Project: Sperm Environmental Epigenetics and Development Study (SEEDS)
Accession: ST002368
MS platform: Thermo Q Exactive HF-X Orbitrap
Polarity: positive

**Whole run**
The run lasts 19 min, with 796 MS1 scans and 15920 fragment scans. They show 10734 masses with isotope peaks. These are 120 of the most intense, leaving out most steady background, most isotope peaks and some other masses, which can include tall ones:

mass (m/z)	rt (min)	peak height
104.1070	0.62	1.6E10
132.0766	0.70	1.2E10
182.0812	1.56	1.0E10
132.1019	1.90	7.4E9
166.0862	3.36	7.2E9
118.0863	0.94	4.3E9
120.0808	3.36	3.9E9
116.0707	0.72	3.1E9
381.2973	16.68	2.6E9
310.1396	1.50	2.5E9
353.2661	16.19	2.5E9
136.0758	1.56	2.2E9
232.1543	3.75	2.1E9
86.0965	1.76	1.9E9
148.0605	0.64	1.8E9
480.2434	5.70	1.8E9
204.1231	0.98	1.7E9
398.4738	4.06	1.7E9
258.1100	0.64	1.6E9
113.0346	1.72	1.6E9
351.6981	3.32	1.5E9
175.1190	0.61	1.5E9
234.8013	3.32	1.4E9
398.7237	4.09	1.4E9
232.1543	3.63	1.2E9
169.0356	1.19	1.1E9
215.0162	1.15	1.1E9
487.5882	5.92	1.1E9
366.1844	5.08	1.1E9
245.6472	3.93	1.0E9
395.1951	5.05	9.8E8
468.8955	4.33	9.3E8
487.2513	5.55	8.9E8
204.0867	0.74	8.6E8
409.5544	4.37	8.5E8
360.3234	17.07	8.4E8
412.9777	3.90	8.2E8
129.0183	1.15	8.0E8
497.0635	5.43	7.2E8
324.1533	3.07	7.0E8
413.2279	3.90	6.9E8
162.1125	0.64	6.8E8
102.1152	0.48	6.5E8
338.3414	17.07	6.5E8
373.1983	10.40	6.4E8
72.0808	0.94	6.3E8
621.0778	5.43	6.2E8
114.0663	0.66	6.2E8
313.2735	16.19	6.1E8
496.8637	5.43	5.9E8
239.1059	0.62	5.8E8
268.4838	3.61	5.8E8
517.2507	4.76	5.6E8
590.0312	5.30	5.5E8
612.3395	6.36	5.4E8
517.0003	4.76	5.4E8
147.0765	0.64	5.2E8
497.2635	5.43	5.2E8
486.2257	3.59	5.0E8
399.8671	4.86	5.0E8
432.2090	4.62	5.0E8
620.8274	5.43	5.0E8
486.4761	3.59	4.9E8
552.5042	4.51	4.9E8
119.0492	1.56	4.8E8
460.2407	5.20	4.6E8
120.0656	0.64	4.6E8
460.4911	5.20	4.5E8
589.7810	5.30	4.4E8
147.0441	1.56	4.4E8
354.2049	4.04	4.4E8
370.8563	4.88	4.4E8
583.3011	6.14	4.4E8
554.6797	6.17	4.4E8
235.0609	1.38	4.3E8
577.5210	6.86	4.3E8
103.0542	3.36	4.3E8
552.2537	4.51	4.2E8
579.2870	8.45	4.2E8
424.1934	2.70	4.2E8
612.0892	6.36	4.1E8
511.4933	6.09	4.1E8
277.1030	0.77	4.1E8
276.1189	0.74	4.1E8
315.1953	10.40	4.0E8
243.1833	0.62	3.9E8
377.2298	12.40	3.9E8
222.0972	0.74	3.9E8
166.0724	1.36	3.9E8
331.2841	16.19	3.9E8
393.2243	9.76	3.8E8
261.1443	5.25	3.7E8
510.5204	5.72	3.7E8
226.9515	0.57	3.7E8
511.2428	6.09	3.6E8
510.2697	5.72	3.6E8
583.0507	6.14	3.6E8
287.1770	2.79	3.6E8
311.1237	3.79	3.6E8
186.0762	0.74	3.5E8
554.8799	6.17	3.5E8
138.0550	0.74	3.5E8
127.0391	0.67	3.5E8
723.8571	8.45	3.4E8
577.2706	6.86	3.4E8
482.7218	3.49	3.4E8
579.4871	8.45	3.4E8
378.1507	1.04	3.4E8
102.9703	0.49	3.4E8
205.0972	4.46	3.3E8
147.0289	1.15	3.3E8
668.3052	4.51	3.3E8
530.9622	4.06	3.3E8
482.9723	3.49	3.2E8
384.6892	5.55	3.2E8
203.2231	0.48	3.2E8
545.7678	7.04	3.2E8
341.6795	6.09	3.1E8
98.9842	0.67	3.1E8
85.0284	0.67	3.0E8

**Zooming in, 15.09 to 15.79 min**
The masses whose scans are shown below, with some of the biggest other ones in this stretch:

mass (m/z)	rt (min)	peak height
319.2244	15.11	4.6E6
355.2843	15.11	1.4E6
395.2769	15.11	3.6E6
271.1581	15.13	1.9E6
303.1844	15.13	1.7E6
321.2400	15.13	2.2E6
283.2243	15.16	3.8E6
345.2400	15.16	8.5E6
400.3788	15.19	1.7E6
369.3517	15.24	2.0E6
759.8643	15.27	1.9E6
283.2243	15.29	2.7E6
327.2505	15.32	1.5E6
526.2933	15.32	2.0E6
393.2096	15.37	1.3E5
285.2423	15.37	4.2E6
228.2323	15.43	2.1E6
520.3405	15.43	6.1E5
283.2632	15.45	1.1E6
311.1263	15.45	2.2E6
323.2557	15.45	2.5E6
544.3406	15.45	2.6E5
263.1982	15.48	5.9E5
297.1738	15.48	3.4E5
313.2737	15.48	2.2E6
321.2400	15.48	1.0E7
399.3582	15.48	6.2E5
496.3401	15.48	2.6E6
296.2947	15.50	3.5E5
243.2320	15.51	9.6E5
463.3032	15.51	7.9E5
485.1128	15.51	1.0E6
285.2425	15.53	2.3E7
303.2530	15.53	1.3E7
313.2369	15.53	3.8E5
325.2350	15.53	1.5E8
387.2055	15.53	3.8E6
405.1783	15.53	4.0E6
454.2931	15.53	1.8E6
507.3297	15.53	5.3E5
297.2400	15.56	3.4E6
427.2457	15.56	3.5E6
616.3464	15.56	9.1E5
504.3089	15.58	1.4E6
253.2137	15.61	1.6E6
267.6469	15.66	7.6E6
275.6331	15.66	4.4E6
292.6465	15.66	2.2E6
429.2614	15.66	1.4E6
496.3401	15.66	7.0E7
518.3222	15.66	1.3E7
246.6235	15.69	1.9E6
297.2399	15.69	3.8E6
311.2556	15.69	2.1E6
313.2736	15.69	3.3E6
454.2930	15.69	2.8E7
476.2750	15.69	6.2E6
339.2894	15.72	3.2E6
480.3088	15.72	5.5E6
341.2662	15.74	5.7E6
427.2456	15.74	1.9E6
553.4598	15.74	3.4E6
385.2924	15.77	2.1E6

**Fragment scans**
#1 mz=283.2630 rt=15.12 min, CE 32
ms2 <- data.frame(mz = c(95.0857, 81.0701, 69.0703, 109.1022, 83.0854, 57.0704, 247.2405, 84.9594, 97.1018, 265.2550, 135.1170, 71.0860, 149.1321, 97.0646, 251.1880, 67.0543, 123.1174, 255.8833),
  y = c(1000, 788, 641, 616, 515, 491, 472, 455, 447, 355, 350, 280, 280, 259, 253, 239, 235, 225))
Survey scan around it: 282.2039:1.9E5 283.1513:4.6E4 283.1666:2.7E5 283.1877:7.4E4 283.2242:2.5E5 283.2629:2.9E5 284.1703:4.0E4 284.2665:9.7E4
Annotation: Tentative formulas, best first: C18H35O2+, score 0.91. If right, neutral C18H34O2, [M+H]+. If C18H35O2+: fragment formulas: 149.1321 C11H17+, 135.1170 C10H15+, 123.1174 C9H15+, 109.1022 C8H13+, 97.1018 C7H13+, 97.0646 C6H9O+, 95.0857 C7H11+, 83.0854 C6H11+, 81.0701 C6H9+, 71.0860 C5H11+, 69.0703 C5H9+, 67.0543 C5H7+, 57.0704 C4H9+. The spectrum may be mixed.

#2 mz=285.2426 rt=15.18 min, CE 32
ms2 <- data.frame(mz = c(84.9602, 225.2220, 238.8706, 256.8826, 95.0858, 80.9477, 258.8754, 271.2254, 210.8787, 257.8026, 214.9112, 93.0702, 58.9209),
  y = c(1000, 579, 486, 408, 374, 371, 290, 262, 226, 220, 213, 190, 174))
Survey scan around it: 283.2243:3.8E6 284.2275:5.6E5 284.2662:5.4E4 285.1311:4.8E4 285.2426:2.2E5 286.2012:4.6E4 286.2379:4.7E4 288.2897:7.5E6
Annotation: Tentative composition C17H33O3+. A better scan would help confirm this. Some main peaks are unassigned, so the spectrum may be mixed.

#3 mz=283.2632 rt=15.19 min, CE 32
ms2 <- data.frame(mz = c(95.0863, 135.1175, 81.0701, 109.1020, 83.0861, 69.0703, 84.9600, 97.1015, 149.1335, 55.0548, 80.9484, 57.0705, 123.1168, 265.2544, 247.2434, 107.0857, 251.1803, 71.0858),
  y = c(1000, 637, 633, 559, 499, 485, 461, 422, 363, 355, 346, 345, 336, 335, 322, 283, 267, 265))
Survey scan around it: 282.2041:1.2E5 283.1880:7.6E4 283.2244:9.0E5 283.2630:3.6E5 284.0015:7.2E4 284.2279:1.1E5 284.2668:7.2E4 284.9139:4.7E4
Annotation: C18H35O2+; most likely C18H34O2 as [M+H]+. No structure assigned. (p = 0.77) The spectrum may be mixed.
Peaks:
55.0548 C4H7+
57.0705 C4H9+
69.0703 C5H9+
71.0858 C5H11+
81.0701 C6H9+
83.0861 C6H11+
95.0863 C7H11+
97.1015 C7H13+
107.0857 C8H11+
109.1020 C8H13+
123.1168 C9H15+
135.1175 C10H15+
149.1335 C11H17+

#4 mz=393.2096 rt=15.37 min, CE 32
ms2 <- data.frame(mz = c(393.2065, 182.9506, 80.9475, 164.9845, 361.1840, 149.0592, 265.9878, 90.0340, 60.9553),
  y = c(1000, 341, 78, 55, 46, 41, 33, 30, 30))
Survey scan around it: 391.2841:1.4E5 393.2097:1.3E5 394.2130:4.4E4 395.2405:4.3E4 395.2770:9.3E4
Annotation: Neutral losses: CH4O to 361.1840. Small ions: 90.0340 C6H4N+.

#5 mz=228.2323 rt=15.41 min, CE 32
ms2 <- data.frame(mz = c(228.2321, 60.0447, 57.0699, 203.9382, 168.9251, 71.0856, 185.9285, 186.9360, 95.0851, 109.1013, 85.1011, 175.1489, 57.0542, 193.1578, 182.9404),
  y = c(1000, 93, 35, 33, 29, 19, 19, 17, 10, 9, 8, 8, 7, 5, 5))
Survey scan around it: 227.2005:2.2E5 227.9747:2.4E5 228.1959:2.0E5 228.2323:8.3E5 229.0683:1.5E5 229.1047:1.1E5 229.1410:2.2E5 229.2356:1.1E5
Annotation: C14H30NO+; most likely C14H29NO as [M+H]+. No structure assigned. (p = 0.98).
Possible structures for C14H29NO [M+H]+ (probability):
N-dodecylacetamide, CCCCCCCCCCCCNC(C)=O 0.33
none of these 0.67
Peaks:
57.0699 C4H9+
60.0447 C2H6NO+
71.0856 C5H11+
85.1011 C6H13+
95.0851 C7H11+
109.1013 C8H13+
228.2321 C14H30NO+ (precursor)

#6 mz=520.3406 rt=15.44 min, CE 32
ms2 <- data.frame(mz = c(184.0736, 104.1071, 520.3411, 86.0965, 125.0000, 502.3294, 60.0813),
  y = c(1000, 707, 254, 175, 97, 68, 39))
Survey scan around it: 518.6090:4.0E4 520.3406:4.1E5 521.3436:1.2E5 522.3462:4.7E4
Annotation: LPC 18:2, C26H50NO7P, [M+H]+; lysophosphatidylcholine by its class-specific fragments.
Peaks:
86.0965 C5H12N+
104.1071 C5H14NO+
125.0000 C2H6O4P+
184.0736 C5H15NO4P+
502.3294 C26H49NO6P+ loss of H2O
520.3411 C26H51NO7P+ (precursor)

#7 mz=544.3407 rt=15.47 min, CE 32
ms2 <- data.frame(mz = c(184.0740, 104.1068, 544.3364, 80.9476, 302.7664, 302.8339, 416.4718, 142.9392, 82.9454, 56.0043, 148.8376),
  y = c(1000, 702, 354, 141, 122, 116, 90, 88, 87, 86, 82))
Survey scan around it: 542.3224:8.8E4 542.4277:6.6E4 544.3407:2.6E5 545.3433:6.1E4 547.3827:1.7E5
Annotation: Fragments are those of a lysophosphatidylcholine. Mass fits LPC 20:4, C28H50NO7P, as [M+H]+.
Peaks:
104.1068 C5H14NO+
184.0740 C5H15NO4P+
544.3364 C28H51NO7P+ (precursor)

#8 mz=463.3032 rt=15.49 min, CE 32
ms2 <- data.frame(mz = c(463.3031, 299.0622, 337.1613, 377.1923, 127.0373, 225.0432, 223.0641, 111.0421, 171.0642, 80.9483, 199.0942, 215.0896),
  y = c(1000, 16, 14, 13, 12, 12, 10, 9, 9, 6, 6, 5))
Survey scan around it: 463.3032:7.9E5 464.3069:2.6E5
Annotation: C25H44NaO6+; most likely C25H44O6 as [M+Na]+. No structure assigned.

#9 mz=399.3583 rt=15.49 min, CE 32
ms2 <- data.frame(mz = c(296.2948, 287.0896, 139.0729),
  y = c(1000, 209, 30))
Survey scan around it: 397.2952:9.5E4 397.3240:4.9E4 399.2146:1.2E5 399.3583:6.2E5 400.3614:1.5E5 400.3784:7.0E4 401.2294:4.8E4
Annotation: [M+H]+ of C23H46N2O3; a weak lead is pendecamaine, CCCCCCCCCCCCCCCC(=O)NCCC[N+](C)(C)CC(=O)[O-] or something close to it. (p = 0.70). Class: Carboxylic acids and derivatives.
Peaks:
296.2948 C19H38NO+

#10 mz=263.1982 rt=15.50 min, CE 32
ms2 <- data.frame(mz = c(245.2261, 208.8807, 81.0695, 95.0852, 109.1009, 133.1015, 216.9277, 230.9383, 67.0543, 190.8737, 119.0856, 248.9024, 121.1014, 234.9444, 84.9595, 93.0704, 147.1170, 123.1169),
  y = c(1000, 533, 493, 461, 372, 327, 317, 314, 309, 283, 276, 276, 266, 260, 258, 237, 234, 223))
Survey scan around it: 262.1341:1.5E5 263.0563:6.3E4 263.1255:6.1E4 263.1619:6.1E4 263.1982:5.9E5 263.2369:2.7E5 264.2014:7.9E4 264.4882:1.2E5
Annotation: Tentative composition C13H23N6+. This spectrum alone may not be enough to confirm it. The spectrum may be mixed.

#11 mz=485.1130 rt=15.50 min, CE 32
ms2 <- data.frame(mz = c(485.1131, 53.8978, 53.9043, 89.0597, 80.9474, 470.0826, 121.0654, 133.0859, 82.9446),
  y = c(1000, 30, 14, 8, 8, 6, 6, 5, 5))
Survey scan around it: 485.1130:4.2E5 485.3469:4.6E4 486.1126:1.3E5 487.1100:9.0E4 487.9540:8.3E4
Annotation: Small ions: 133.0859 C6H13O3+, 121.0654 C8H9O+, 89.0597 C4H9O2+. Often a marker: 133.0859 (polyethylene glycol unit), 89.0597 (polyethylene glycol unit); isomers are possible.

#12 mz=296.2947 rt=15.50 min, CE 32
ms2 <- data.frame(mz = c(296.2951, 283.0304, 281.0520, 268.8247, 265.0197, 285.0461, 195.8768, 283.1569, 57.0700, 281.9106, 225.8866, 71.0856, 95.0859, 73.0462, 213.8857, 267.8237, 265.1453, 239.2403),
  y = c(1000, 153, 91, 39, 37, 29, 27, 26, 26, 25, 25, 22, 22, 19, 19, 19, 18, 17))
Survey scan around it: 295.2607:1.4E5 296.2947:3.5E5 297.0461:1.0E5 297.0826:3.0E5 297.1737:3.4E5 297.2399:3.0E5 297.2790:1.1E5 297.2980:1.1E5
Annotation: The ion is C19H38NO+. A better scan would help confirm this.

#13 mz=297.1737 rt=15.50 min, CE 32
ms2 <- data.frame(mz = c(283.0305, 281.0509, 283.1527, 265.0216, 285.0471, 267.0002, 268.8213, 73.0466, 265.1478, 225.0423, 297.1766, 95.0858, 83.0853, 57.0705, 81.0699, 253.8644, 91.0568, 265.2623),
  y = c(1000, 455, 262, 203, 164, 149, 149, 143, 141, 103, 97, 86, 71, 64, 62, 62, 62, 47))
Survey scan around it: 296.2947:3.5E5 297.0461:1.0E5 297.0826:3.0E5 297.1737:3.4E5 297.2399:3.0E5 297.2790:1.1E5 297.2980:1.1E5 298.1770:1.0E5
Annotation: Small ions: 95.0858 C7H11+, 83.0853 C6H11+, 81.0699 C6H9+, 57.0705 C4H9+. The spectrum may be mixed.

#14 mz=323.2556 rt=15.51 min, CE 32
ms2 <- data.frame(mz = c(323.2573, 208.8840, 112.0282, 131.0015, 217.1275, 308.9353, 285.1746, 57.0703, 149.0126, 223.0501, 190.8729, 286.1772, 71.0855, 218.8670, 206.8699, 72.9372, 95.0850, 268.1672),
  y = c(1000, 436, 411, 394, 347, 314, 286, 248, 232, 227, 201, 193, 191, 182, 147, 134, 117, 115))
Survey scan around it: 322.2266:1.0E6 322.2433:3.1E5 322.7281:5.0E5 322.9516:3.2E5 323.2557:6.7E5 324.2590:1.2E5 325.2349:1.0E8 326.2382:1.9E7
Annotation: Small ions: 95.0850 C7H11+, 71.0855 C5H11+, 57.0703 C4H9+. The spectrum may be mixed.

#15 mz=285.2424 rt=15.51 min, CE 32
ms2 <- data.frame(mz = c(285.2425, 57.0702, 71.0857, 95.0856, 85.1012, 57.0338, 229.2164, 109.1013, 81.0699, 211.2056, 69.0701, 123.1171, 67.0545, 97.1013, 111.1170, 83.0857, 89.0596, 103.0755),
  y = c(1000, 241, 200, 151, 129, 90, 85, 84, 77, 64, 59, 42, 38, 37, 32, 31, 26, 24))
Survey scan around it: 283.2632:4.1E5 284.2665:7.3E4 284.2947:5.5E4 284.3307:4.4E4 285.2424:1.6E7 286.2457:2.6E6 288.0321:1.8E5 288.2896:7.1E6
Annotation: The ion is C17H33O3+. (p = 1.00). Class: Glycerolipids.
Peaks:
57.0338 C3H5O+
57.0702 C4H9+
67.0545 C5H7+
69.0701 C5H9+
71.0857 C5H11+
81.0699 C6H9+
83.0857 C6H11+
85.1012 C6H13+
95.0856 C7H11+
97.1013 C7H13+
103.0755 C5H11O2+
109.1013 C8H13+
111.1170 C8H15+
123.1171 C9H15+
211.2056 C14H27O+ loss of C3H6O2
229.2164 C14H29O2+ loss of C3H4O
285.2425 C17H33O3+ (precursor)

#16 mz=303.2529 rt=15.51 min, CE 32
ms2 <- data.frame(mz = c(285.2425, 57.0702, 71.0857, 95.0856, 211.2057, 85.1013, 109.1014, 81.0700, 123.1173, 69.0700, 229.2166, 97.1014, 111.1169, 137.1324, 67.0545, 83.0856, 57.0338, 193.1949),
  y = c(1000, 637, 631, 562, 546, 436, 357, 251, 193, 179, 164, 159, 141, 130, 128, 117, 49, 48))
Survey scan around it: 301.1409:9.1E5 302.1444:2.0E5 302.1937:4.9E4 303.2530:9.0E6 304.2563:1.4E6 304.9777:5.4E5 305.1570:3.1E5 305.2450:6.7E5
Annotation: MG 14:0, C17H34O4, [M+H]+ (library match). Belongs to monoacylglycerol.
Peaks:
57.0338 C3H5O+
57.0702 C4H9+
67.0545 C5H7+
69.0700 C5H9+
71.0857 C5H11+
81.0700 C6H9+
83.0856 C6H11+
85.1013 C6H13+
95.0856 C7H11+
97.1014 C7H13+
109.1014 C8H13+
111.1169 C8H15+
123.1173 C9H15+
137.1324 C10H17+
193.1949 C14H25+
211.2057 C14H27O+ loss of C3H8O3
229.2166 C14H29O2+ loss of C3H6O2
285.2425 C17H33O3+ loss of H2O

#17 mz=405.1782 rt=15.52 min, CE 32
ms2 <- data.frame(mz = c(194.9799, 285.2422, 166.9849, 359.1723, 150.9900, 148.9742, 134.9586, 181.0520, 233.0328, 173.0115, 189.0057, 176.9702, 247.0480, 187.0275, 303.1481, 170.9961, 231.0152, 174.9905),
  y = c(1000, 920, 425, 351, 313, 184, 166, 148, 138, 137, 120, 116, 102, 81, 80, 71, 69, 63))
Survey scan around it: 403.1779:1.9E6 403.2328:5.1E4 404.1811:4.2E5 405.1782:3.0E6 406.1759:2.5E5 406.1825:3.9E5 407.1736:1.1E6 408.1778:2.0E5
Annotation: Neutral losses: CH2O2 to 359.1723.

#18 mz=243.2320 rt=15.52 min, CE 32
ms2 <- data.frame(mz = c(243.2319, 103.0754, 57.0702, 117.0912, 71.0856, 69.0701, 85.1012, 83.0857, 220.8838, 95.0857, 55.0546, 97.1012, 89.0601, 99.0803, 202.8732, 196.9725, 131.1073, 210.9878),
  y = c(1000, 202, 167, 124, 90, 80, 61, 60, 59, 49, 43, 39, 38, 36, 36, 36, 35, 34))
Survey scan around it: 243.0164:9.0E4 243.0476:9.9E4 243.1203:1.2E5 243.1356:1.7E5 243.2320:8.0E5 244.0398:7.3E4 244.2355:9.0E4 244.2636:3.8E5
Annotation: C15H31O2+; most likely C15H30O2 as [M+H]+. No structure assigned. (p = 0.95). Class: Fatty Acyls.
Possible structures for C15H30O2 [M+H]+ (probability):
Pentadecanoic acid, CCCCCCCCCCCCCCC(=O)O 0.12
Methyl tetradecanoate, CCCCCCCCCCCCCC(=O)OC 0.04
none of these 0.84
Peaks:
55.0546 C4H7+
57.0702 C4H9+
69.0701 C5H9+
71.0856 C5H11+
83.0857 C6H11+
85.1012 C6H13+
95.0857 C7H11+
97.1012 C7H13+
99.0803 C6H11O+
103.0754 C5H11O2+
117.0912 C6H13O2+
131.1073 C7H15O2+
243.2319 C15H31O2+ (precursor)

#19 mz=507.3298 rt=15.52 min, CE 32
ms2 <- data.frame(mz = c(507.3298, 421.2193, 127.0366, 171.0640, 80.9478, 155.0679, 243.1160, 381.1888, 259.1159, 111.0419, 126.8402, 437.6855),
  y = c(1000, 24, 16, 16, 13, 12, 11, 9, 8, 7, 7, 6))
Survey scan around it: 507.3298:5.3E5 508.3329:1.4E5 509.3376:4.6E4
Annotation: C27H48NaO7+; most likely C27H48O7 as [M+Na]+. No structure assigned. (p = 0.94). Class: Benzene and substituted derivatives.
Possible structures for C27H48O7 [M+Na]+ (probability):
CCCCCCC(C)(C)c1ccc(OCCOCCOCCOCCOCCOCCO)cc1 0.48
CCC(C)(C)CC(C)(C)c1ccc(OCCOCCOCCOCCOCCOCCO)cc1 (in silico) 0.03
none of these 0.49
Peaks:
111.0419 C4H8NaO2+
127.0366 C4H8NaO3+
155.0679 C6H12NaO3+
259.1159 C10H20NaO6+
381.1888 C18H30NaO7+
421.2193 C21H34NaO7+ loss of C6H14
507.3298 C27H48NaO7+ (precursor)

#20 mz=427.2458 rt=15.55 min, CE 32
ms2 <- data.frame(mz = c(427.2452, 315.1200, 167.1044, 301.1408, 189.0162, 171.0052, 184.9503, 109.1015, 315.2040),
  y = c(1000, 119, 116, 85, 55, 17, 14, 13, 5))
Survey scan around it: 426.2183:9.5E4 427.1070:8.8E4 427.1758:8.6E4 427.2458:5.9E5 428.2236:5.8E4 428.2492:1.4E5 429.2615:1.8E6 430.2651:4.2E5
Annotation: C24H36NaO5+; most likely C24H36O5 as [M+Na]+. No structure assigned. (p = 0.98). Class: Benzene and substituted derivatives.
Possible structures for C24H36O5 [M+Na]+ (probability):
CCCCC(CC)COC(=O)c1ccccc1C(=O)OCC(CC)CCC(C)=O (in silico) 0.08
2-O-octanoyl 1-O-octyl benzene-1,2-dicarboxylate, CCCCCCCCOC(=O)c1ccccc1C(=O)OC(=O)CCCCCCC 0.05
none of these 0.87
Peaks:
109.1015 C8H13+
167.1044 C8H16NaO2+
189.0162 C8H6NaO4+
301.1408 C16H22NaO4+
315.1200 C16H20NaO5+
427.2452 C24H36NaO5+ (precursor)

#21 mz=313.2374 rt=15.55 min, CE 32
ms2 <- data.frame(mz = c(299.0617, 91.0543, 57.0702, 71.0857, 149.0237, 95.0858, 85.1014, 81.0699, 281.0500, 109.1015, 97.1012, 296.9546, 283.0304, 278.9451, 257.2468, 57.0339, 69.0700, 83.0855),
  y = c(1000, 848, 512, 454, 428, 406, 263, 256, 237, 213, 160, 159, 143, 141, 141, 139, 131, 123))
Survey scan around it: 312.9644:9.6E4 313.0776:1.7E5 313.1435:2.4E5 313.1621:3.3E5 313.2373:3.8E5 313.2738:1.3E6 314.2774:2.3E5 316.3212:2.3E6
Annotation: Small ions: 109.1015 C8H13+, 97.1012 C7H13+, 95.0858 C7H11+, 91.0543 C7H7+, 85.1014 C6H13+, 83.0855 C6H11+, 81.0699 C6H9+, 71.0857 C5H11+, 69.0700 C5H9+, 57.0702 C4H9+, 57.0339 C3H5O+. Often a marker: 91.0543 (benzyl or tropylium); isomers are possible. The spectrum may be mixed.

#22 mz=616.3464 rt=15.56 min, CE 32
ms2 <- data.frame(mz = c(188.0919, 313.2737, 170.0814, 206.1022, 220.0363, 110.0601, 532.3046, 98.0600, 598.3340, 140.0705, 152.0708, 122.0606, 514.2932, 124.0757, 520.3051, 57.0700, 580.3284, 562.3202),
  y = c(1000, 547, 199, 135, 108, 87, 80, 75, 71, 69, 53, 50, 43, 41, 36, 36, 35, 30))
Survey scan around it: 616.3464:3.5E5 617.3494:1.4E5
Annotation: C27H55NO12P+; most likely C27H54NO12P as [M+H]+. No structure assigned. (p = 0.90). Class: Glycerophospholipids.
Possible structures for C27H54NO12P [M+H]+ (probability):
CCCCCCCCCCCCCCCC(=O)OCC(O)COP(=O)(O)OCCNCC1(O)OCC(O)C(O)C1O 0.23
CCCCCCCCCCCCCCCC(=O)OC(CO)COP(=O)(O)OCCNCC1(O)OCC(O)C(O)C1O 0.09
none of these 0.68
Peaks:
98.0600 C5H8NO+
110.0601 C6H8NO+
122.0606 C7H8NO+
124.0757 C7H10NO+
140.0705 C7H10NO2+
152.0708 C8H10NO2+
170.0814 C8H12NO3+
188.0919 C8H14NO4+
206.1022 C8H16NO5+
220.0363 C7H11NO5P+
313.2737 C19H37O3+
514.2932 C26H45NO7P+
532.3046 C26H47NO8P+
598.3340 C27H53NO11P+ loss of H2O

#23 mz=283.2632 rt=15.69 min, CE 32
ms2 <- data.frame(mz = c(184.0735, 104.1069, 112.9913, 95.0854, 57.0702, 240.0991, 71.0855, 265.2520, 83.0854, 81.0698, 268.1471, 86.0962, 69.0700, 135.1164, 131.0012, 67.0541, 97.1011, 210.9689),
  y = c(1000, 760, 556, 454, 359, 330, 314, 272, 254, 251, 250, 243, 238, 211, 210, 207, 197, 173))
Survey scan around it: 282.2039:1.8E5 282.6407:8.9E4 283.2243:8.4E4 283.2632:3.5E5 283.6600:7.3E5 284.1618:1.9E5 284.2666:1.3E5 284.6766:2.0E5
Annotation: Small ions: 97.1011 C7H13+, 95.0854 C7H11+, 83.0854 C6H11+, 81.0698 C6H9+, 71.0855 C5H11+, 69.0700 C5H9+, 67.0541 C5H7+, 57.0702 C4H9+. The spectrum may be mixed.

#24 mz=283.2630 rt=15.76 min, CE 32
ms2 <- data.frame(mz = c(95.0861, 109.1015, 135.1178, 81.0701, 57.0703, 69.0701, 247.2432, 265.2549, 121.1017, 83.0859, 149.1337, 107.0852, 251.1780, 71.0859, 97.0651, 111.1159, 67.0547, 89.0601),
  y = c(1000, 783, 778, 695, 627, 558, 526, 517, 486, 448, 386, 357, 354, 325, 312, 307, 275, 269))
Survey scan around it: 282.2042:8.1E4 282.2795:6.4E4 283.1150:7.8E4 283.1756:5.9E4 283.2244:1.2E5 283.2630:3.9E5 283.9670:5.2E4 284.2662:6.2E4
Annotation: C18H35O2+; most likely C18H34O2 as [M+H]+. No structure assigned. (p = 0.79) The spectrum may be mixed.
Peaks:
57.0703 C4H9+
67.0547 C5H7+
69.0701 C5H9+
71.0859 C5H11+
81.0701 C6H9+
83.0859 C6H11+
95.0861 C7H11+
97.0651 C6H9O+
107.0852 C8H11+
109.1015 C8H13+
121.1017 C9H13+
135.1178 C10H15+
247.2432 C18H31+ loss of 2 H2O

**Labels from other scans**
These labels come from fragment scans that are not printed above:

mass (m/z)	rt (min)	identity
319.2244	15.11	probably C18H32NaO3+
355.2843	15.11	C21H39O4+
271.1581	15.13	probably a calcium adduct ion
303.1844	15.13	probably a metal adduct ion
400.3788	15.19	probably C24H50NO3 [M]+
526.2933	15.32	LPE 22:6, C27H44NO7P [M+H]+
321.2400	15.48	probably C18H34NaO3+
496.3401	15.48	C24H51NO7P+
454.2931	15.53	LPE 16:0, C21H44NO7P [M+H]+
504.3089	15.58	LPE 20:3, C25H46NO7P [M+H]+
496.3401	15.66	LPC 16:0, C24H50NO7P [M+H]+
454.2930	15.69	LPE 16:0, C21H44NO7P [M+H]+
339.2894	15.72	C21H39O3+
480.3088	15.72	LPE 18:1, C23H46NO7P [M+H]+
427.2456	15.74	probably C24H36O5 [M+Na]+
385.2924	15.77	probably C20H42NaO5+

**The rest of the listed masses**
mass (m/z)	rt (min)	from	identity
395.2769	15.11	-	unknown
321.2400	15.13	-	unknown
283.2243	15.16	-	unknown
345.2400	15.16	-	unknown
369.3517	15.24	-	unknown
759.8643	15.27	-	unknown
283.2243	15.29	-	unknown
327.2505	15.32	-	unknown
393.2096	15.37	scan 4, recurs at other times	unknown (perhaps background, or a peak's tail)
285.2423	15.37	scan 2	tentatively C17H33O3+ (the spectrum may be mixed)
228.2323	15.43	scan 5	probably C14H29NO [M+H]+
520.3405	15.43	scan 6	LPC 18:2, C26H50NO7P [M+H]+
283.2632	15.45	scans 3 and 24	probably C18H34O2 [M+H]+ (the spectrum may be mixed)
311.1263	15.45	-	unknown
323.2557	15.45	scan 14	unknown
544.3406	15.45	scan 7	LPC 20:4, C28H50NO7P [M+H]+
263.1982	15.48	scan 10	tentatively C13H23N6+ (the spectrum may be mixed)
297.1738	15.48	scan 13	unknown
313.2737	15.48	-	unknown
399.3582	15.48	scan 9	tentatively pendecamaine or an isomer, C23H46N2O3 [M+H]+, usually a lab contaminant
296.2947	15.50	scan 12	probably C19H38NO+
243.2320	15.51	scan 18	probably C15H30O2 [M+H]+
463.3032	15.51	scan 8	probably C25H44O6 [M+Na]+
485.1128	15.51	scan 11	unknown
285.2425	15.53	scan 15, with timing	probably [M+H-H2O]+ of the molecule that gives 303.2530 (putatively MG 14:0)
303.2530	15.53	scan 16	putatively MG 14:0, C17H34O4 [M+H]+
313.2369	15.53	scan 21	unknown
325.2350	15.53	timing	probably [M+Na]+ of the molecule that gives 303.2530 (putatively MG 14:0)
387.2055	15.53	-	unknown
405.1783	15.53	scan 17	unknown
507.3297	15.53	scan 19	probably C27H48O7 [M+Na]+
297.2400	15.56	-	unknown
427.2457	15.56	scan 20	probably C24H36O5 [M+Na]+
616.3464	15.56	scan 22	probably C27H54NO12P [M+H]+
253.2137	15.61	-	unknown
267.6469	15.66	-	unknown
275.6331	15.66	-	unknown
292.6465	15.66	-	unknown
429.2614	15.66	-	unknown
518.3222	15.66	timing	probably [M+Na]+ of the molecule that gives 496.3401 (LPC 16:0)
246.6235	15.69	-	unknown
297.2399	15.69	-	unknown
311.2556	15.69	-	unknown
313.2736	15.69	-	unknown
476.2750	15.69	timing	probably [M+Na]+ of the molecule that gives 454.2930 (LPE 16:0)
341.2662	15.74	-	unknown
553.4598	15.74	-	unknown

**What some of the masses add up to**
- At 15.53 min, 3 masses probably come from one molecule, putatively MG 14:0 (C17H34O4): 303.2530 [M+H]+, 325.2350 [M+Na]+ and 285.2425 [M+H-H2O]+.
- At 15.66 min, 2 masses probably come from one molecule, LPC 16:0 (C24H50NO7P): 496.3401 [M+H]+ and 518.3222 [M+Na]+.
- At 15.69 min, 2 masses probably come from one molecule, LPE 16:0 (C21H44NO7P): 454.2930 [M+H]+ and 476.2750 [M+Na]+.